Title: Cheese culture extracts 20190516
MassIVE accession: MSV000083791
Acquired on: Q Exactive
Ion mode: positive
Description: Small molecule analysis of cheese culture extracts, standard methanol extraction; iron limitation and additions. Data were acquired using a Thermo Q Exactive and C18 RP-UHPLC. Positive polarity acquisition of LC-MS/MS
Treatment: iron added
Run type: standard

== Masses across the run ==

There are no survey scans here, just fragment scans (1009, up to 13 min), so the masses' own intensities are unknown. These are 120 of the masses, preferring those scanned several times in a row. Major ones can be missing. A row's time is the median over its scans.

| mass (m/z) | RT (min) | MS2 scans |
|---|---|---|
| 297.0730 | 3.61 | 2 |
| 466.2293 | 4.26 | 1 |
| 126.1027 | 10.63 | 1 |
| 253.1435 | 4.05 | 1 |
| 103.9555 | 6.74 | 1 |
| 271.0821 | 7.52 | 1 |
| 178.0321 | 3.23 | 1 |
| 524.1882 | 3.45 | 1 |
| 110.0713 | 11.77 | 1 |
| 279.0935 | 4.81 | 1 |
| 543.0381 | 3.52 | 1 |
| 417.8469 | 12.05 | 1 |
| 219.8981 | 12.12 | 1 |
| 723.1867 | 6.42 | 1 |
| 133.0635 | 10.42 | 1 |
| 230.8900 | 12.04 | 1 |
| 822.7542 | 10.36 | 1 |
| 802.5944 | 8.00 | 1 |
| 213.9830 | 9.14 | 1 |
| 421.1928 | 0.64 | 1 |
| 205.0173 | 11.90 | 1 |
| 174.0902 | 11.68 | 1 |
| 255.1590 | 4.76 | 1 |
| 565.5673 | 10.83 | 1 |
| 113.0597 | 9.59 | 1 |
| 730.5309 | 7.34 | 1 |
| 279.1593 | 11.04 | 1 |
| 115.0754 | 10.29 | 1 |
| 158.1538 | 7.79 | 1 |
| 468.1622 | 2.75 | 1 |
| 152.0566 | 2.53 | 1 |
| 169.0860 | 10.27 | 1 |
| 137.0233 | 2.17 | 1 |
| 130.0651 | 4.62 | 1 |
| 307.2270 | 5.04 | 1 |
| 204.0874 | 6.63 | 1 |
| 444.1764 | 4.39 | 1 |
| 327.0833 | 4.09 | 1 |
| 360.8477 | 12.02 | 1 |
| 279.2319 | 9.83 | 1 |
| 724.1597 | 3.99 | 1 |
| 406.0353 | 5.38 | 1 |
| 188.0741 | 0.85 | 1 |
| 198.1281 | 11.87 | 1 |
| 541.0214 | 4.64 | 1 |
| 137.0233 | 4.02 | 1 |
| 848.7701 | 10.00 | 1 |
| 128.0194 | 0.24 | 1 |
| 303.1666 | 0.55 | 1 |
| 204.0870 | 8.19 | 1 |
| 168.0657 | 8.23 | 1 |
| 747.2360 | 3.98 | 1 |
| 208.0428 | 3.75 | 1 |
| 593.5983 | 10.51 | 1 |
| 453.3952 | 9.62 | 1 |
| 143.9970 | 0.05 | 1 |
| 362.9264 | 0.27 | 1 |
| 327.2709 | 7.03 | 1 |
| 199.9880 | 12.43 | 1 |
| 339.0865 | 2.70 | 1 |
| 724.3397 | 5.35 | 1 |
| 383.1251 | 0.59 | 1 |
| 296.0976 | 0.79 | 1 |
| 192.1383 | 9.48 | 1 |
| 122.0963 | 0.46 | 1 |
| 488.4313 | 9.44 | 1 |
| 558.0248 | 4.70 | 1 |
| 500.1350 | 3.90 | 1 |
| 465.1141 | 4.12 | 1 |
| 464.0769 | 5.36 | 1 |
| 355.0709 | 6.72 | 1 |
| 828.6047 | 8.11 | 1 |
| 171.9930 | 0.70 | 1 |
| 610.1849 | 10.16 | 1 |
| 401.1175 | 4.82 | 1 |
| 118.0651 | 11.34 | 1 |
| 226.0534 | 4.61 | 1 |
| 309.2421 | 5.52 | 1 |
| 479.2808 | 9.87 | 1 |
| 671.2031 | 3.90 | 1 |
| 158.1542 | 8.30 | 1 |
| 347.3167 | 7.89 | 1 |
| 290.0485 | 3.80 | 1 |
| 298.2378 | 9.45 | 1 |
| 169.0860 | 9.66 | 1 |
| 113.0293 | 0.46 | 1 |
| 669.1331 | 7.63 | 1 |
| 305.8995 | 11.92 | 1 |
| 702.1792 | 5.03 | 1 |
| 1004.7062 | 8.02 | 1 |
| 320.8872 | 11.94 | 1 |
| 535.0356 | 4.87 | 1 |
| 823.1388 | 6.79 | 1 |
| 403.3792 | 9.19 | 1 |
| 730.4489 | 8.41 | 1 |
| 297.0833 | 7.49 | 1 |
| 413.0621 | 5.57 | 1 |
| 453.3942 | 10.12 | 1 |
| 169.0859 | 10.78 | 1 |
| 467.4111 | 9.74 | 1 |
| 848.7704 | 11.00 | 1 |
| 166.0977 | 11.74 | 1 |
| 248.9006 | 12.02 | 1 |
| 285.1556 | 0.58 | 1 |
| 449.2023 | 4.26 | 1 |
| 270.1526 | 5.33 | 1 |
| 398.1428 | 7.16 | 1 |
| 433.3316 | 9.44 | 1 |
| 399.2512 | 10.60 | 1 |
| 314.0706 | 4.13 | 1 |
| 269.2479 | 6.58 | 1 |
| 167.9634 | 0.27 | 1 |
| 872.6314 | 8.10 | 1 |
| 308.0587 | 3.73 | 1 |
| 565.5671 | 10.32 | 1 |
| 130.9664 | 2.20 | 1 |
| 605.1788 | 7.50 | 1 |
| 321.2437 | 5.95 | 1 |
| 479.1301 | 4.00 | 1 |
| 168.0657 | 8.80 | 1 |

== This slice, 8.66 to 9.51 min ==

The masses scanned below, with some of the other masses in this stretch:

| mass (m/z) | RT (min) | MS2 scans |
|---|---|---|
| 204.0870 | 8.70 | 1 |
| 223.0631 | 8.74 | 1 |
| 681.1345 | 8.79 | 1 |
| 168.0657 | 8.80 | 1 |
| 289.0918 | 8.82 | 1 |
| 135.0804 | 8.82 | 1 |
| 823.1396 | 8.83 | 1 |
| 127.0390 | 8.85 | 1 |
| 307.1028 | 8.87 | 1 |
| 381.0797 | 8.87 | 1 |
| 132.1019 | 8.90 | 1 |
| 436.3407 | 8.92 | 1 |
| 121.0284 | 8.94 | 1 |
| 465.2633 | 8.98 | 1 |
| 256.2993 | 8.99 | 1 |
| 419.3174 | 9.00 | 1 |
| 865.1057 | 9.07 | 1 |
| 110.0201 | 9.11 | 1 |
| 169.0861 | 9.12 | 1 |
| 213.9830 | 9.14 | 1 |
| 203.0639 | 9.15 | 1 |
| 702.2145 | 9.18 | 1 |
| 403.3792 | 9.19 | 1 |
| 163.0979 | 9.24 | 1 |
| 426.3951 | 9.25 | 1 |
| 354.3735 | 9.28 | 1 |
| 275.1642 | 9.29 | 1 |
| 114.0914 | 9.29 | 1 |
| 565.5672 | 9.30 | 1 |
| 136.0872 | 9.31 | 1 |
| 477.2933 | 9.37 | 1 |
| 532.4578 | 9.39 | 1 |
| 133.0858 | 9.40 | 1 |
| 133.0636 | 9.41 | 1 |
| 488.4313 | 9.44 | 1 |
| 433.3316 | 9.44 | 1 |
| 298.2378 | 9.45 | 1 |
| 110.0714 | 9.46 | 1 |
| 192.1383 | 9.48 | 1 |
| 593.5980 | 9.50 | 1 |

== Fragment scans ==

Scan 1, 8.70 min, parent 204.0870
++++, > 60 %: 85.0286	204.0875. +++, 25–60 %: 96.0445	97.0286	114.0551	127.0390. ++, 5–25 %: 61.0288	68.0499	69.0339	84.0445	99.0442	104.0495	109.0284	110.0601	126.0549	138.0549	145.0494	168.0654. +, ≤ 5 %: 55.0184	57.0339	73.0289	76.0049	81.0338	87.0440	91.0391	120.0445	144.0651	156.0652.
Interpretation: Ion formula C8H14NO5+; adduct and structure open.
Peaks:
  55.0184 C3H3O+
  57.0339 C3H5O+
  61.0288 C2H5O2+
  68.0499 C4H6N+
  69.0339 C4H5O+
  81.0338 C5H5O+
  84.0445 C4H6NO+
  85.0286 C4H5O2+
  96.0445 C5H6NO+
  97.0286 C5H5O2+
  99.0442 C5H7O2+
  104.0495 C7H6N+
  109.0284 C6H5O2+
  110.0601 C6H8NO+ (C2H6O4 lost)
  114.0551 C5H8NO2+ (C3H6O3 lost)
  126.0549 C6H8NO2+ (C2H6O3 lost)
  127.0390 C6H7O3+ (C2H7NO2 lost)
  138.0549 C7H8NO2+
  145.0494 C6H9O4+ (C2H5NO lost)
  156.0652 C7H10NO3+ (CH4O2 lost)
  168.0654 C8H10NO3+ (2 H2O lost)
  204.0875 C8H14NO5+ precursor

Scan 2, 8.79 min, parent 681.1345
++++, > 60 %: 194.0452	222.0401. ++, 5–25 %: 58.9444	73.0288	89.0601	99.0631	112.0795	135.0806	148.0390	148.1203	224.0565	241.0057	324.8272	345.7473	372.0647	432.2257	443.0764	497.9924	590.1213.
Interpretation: Low-mass fragments fit 135.0806 C9H11O+, 89.0601 C4H9O2+, 73.0288 C3H5O2+.

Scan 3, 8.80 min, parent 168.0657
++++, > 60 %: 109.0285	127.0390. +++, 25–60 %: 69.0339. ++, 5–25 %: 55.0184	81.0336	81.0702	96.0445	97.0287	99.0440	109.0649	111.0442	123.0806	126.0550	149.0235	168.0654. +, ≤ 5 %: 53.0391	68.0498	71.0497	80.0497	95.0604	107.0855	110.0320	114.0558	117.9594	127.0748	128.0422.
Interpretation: Ion formula C8H10NO3+; adduct and structure open.
Peaks:
  55.0184 C3H3O+
  69.0339 C4H5O+ (C4H5NO2 lost)
  81.0336 C5H5O+ (C3H5NO2 lost)
  81.0702 C6H9+ (C2HNO3 lost)
  96.0445 C5H6NO+ (C3H4O2 lost)
  97.0287 C5H5O2+ (C3H5NO lost)
  99.0440 C5H7O2+ (C3H3NO lost)
  109.0285 C6H5O2+ (C2H5NO lost)
  109.0649 C7H9O+ (CHNO2 lost)
  111.0442 C6H7O2+ (C2H3NO lost)
  126.0550 C6H8NO2+ (C2H2O lost)
  127.0390 C6H7O3+ (C2H3N lost)
  168.0654 C8H10NO3+ precursor

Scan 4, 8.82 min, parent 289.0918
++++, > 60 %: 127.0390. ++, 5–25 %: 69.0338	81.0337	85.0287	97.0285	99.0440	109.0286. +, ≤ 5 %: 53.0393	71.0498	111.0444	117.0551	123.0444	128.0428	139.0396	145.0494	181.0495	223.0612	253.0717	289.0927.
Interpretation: Ion formula C12H17O8+; adduct and structure open.
Peaks:
  69.0338 C4H5O+
  71.0498 C4H7O+
  81.0337 C5H5O+
  85.0287 C4H5O2+
  97.0285 C5H5O2+
  99.0440 C5H7O2+
  109.0286 C6H5O2+
  127.0390 C6H7O3+
  289.0927 C12H17O8+ precursor

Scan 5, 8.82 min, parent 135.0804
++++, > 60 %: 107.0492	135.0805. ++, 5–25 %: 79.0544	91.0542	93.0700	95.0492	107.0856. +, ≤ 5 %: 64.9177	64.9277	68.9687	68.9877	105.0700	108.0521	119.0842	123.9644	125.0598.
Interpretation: Ion formula C9H11O+; adduct and structure open.
Peaks:
  79.0544 C6H7+ (C3H4O lost)
  91.0542 C7H7+ (C2H4O lost)
  93.0700 C7H9+ (C2H2O lost)
  95.0492 C6H7O+ (C3H4 lost)
  105.0700 C8H9+ (CH2O lost)
  107.0492 C7H7O+ (C2H4 lost)
  107.0856 C8H11+ (CO lost)
  135.0805 C9H11O+ precursor

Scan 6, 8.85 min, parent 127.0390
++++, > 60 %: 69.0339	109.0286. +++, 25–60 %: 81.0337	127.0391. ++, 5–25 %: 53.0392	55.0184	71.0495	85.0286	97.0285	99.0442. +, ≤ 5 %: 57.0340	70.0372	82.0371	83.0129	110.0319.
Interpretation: Level 3: related to the [M+H-H2O]+ ion of Monomethyl glutaric acid, COC(=O)CCCC(=O)O, with -H2 (-2.0157 Da). 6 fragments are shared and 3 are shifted. Ion formula C6H7O3+. The link is tentative.
Peaks:
  53.0392 C4H5+ (C2H2O3 lost)
  55.0184 C3H3O+ (C3H4O2 lost)
  57.0340 C3H5O+ (C3H2O2 lost)
  69.0339 C4H5O+ (C2H2O2 lost)
  71.0495 C4H7O+ (C2O2 lost)
  81.0337 C5H5O+ (CH2O2 lost)
  83.0129 C4H3O2+ (C2H4O lost)
  85.0286 C4H5O2+ (C2H2O lost)
  97.0285 C5H5O2+ (CH2O lost)
  99.0442 C5H7O2+ (CO lost)
  109.0286 C6H5O2+ (H2O lost)
  127.0391 C6H7O3+ precursor

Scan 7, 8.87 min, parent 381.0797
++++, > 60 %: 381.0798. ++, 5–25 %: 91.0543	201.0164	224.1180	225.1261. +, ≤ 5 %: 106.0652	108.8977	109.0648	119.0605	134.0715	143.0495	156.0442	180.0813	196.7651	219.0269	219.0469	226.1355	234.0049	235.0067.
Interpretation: Neutral losses: C6H10O5 to 219.0269, C6H12O6 to 201.0164. Low-mass fragments fit 134.0715 C7H8N3+, 119.0605 C7H7N2+, 109.0648 C7H9O+, 106.0652 C7H8N+, 91.0543 C7H7+. Often a marker: 91.0543 (benzyl or tropylium); isomers are possible.

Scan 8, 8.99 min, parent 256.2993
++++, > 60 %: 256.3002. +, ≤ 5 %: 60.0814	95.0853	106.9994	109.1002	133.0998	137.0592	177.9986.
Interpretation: Best ion formula, uncertain: C17H38N+.

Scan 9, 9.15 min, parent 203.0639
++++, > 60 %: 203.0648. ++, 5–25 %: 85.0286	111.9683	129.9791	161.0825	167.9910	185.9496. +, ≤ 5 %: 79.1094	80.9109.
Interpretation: No annotation.

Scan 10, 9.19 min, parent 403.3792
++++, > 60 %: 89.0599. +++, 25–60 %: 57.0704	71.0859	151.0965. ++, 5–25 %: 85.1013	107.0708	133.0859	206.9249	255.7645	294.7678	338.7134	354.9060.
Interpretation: [M+H]+ of C24H50O4; probably 2-[2-(2-octadecoxyethoxy)ethoxy]ethanol, CCCCCCCCCCCCCCCCCCOCCOCCOCCO or a near isomer. Likely class: Organooxygen compounds.
Peaks:
  57.0704 C4H9+
  71.0859 C5H11+
  85.1013 C6H13+
  107.0708 C4H11O3+
  151.0965 C6H15O4+

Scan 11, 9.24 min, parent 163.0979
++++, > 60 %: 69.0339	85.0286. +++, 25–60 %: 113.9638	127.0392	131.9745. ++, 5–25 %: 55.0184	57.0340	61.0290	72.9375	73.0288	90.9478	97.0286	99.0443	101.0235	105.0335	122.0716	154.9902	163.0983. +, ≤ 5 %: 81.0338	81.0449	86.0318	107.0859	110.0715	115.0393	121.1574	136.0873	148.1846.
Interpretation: Ion formula C8H11N4+; adduct and structure open. This scan alone may not settle the call. Some main peaks are unassigned, so the spectrum may be mixed.

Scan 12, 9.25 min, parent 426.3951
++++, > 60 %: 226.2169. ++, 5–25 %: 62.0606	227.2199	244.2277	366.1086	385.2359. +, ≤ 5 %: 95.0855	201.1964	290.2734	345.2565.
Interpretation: Ion C26H52NO3+, likely [M+H]+ of C26H51NO3; structure open. Likely class: Fatty Acyls.
Peaks:
  62.0606 C2H8NO+
  95.0855 C7H11+
  226.2169 C14H28NO+
  244.2277 C14H30NO2+
Possible structures for C26H51NO3 [M+H]+ (probability):
  2-(dodecanoylamino)ethyl dodecanoate, CCCCCCCCCCCC(=O)NCCOC(=O)CCCCCCCCCCC, p=14%
  CCCCCCCCCCCC(=O)N(CCO)C(=O)CCCCCCCCCCC (in silico), p=8%
  not listed, p=78%

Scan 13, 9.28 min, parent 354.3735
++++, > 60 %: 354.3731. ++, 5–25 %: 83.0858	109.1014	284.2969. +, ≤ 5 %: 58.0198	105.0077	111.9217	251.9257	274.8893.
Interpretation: Best ion formula, uncertain: C23H48NO+. This scan alone may not settle the call.

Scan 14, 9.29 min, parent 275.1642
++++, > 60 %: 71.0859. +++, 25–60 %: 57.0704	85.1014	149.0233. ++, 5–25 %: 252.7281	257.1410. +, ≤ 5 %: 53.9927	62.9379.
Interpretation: Ion formula C17H23O3+; adduct and structure open. Likely class: Benzene and substituted derivatives.
Peaks:
  57.0704 C4H9+
  71.0859 C5H11+
  85.1014 C6H13+
  149.0233 C8H5O3+

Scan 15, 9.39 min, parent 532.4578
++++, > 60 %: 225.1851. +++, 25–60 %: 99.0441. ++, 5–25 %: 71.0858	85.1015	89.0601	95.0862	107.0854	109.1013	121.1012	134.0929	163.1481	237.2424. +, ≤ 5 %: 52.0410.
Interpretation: Best formula C30H58O6 as [M+NH4]+; not identified further.
Peaks:
  71.0858 C5H11+
  85.1015 C6H13+
  95.0862 C7H11+
  99.0441 C5H7O2+
  107.0854 C8H11+
  109.1013 C8H13+
  121.1012 C9H13+
  163.1481 C12H19+
  225.1851 C14H25O2+

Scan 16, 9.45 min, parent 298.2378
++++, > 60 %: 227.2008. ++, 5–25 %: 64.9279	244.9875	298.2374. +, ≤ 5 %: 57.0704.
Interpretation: Ion formula C17H32NO3+; adduct and structure open.
Peaks:
  57.0704 C4H9+
  227.2008 C14H27O2+ (C3H5NO lost)
  298.2374 C17H32NO3+ precursor

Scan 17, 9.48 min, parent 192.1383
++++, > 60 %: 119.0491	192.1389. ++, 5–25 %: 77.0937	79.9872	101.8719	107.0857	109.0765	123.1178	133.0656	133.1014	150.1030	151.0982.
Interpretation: Ion formula C12H18NO+; adduct and structure open. Likely class: Benzene and substituted derivatives.
Peaks:
  107.0857 C8H11+ (C4H7NO lost)
  119.0491 C8H7O+ (C4H11N lost)
  123.1178 C9H15+ (C3H3NO lost)
  133.0656 C9H9O+ (C3H9N lost)
  133.1014 C10H13+ (C2H5NO lost)
  192.1389 C12H18NO+ precursor

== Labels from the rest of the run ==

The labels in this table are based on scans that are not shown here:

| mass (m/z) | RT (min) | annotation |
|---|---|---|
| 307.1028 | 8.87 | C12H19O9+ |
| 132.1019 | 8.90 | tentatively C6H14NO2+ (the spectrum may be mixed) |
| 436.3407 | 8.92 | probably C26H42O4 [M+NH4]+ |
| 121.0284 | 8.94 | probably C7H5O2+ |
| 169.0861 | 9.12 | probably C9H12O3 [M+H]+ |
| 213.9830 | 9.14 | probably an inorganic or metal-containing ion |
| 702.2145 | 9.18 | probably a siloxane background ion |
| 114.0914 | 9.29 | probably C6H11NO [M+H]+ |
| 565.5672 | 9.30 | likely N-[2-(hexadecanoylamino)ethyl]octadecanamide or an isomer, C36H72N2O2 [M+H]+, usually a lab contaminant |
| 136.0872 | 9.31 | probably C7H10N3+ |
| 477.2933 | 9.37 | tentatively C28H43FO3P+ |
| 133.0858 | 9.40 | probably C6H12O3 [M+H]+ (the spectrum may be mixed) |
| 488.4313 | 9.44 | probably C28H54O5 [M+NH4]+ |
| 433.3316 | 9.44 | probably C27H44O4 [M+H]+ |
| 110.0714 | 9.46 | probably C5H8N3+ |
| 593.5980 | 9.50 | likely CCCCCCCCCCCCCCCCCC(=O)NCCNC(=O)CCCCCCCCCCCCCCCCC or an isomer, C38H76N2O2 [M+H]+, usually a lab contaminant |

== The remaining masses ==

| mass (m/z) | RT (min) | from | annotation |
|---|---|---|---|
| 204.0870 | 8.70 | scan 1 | C8H14NO5+ |
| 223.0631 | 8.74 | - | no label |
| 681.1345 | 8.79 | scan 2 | no label |
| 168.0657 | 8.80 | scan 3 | C8H10NO3+ |
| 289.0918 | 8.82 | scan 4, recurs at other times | C12H17O8+ (perhaps background, or a peak's tail) |
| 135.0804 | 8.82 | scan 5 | C9H11O+ |
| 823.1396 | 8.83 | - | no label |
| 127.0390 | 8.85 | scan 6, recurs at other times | C6H7O3+ (perhaps background, or a peak's tail) |
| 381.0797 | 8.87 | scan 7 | no label |
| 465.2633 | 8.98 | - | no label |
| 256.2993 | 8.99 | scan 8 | tentatively C17H38N+ |
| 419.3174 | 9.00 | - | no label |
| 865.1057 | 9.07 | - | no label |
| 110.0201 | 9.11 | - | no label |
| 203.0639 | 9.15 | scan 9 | no label |
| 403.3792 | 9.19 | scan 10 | likely 2-[2-(2-octadecoxyethoxy)ethoxy]ethanol or an isomer, C24H50O4 [M+H]+, usually a lab contaminant |
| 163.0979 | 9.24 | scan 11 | probably C8H11N4+ (the spectrum may be mixed) |
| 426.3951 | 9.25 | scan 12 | probably C26H51NO3 [M+H]+ |
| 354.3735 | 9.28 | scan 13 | tentatively C23H48NO+ |
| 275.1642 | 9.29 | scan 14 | C17H23O3+ |
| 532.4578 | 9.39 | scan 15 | probably C30H58O6 [M+NH4]+ |
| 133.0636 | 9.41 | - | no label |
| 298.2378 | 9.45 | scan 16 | C17H32NO3+ |
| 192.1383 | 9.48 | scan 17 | C12H18NO+ |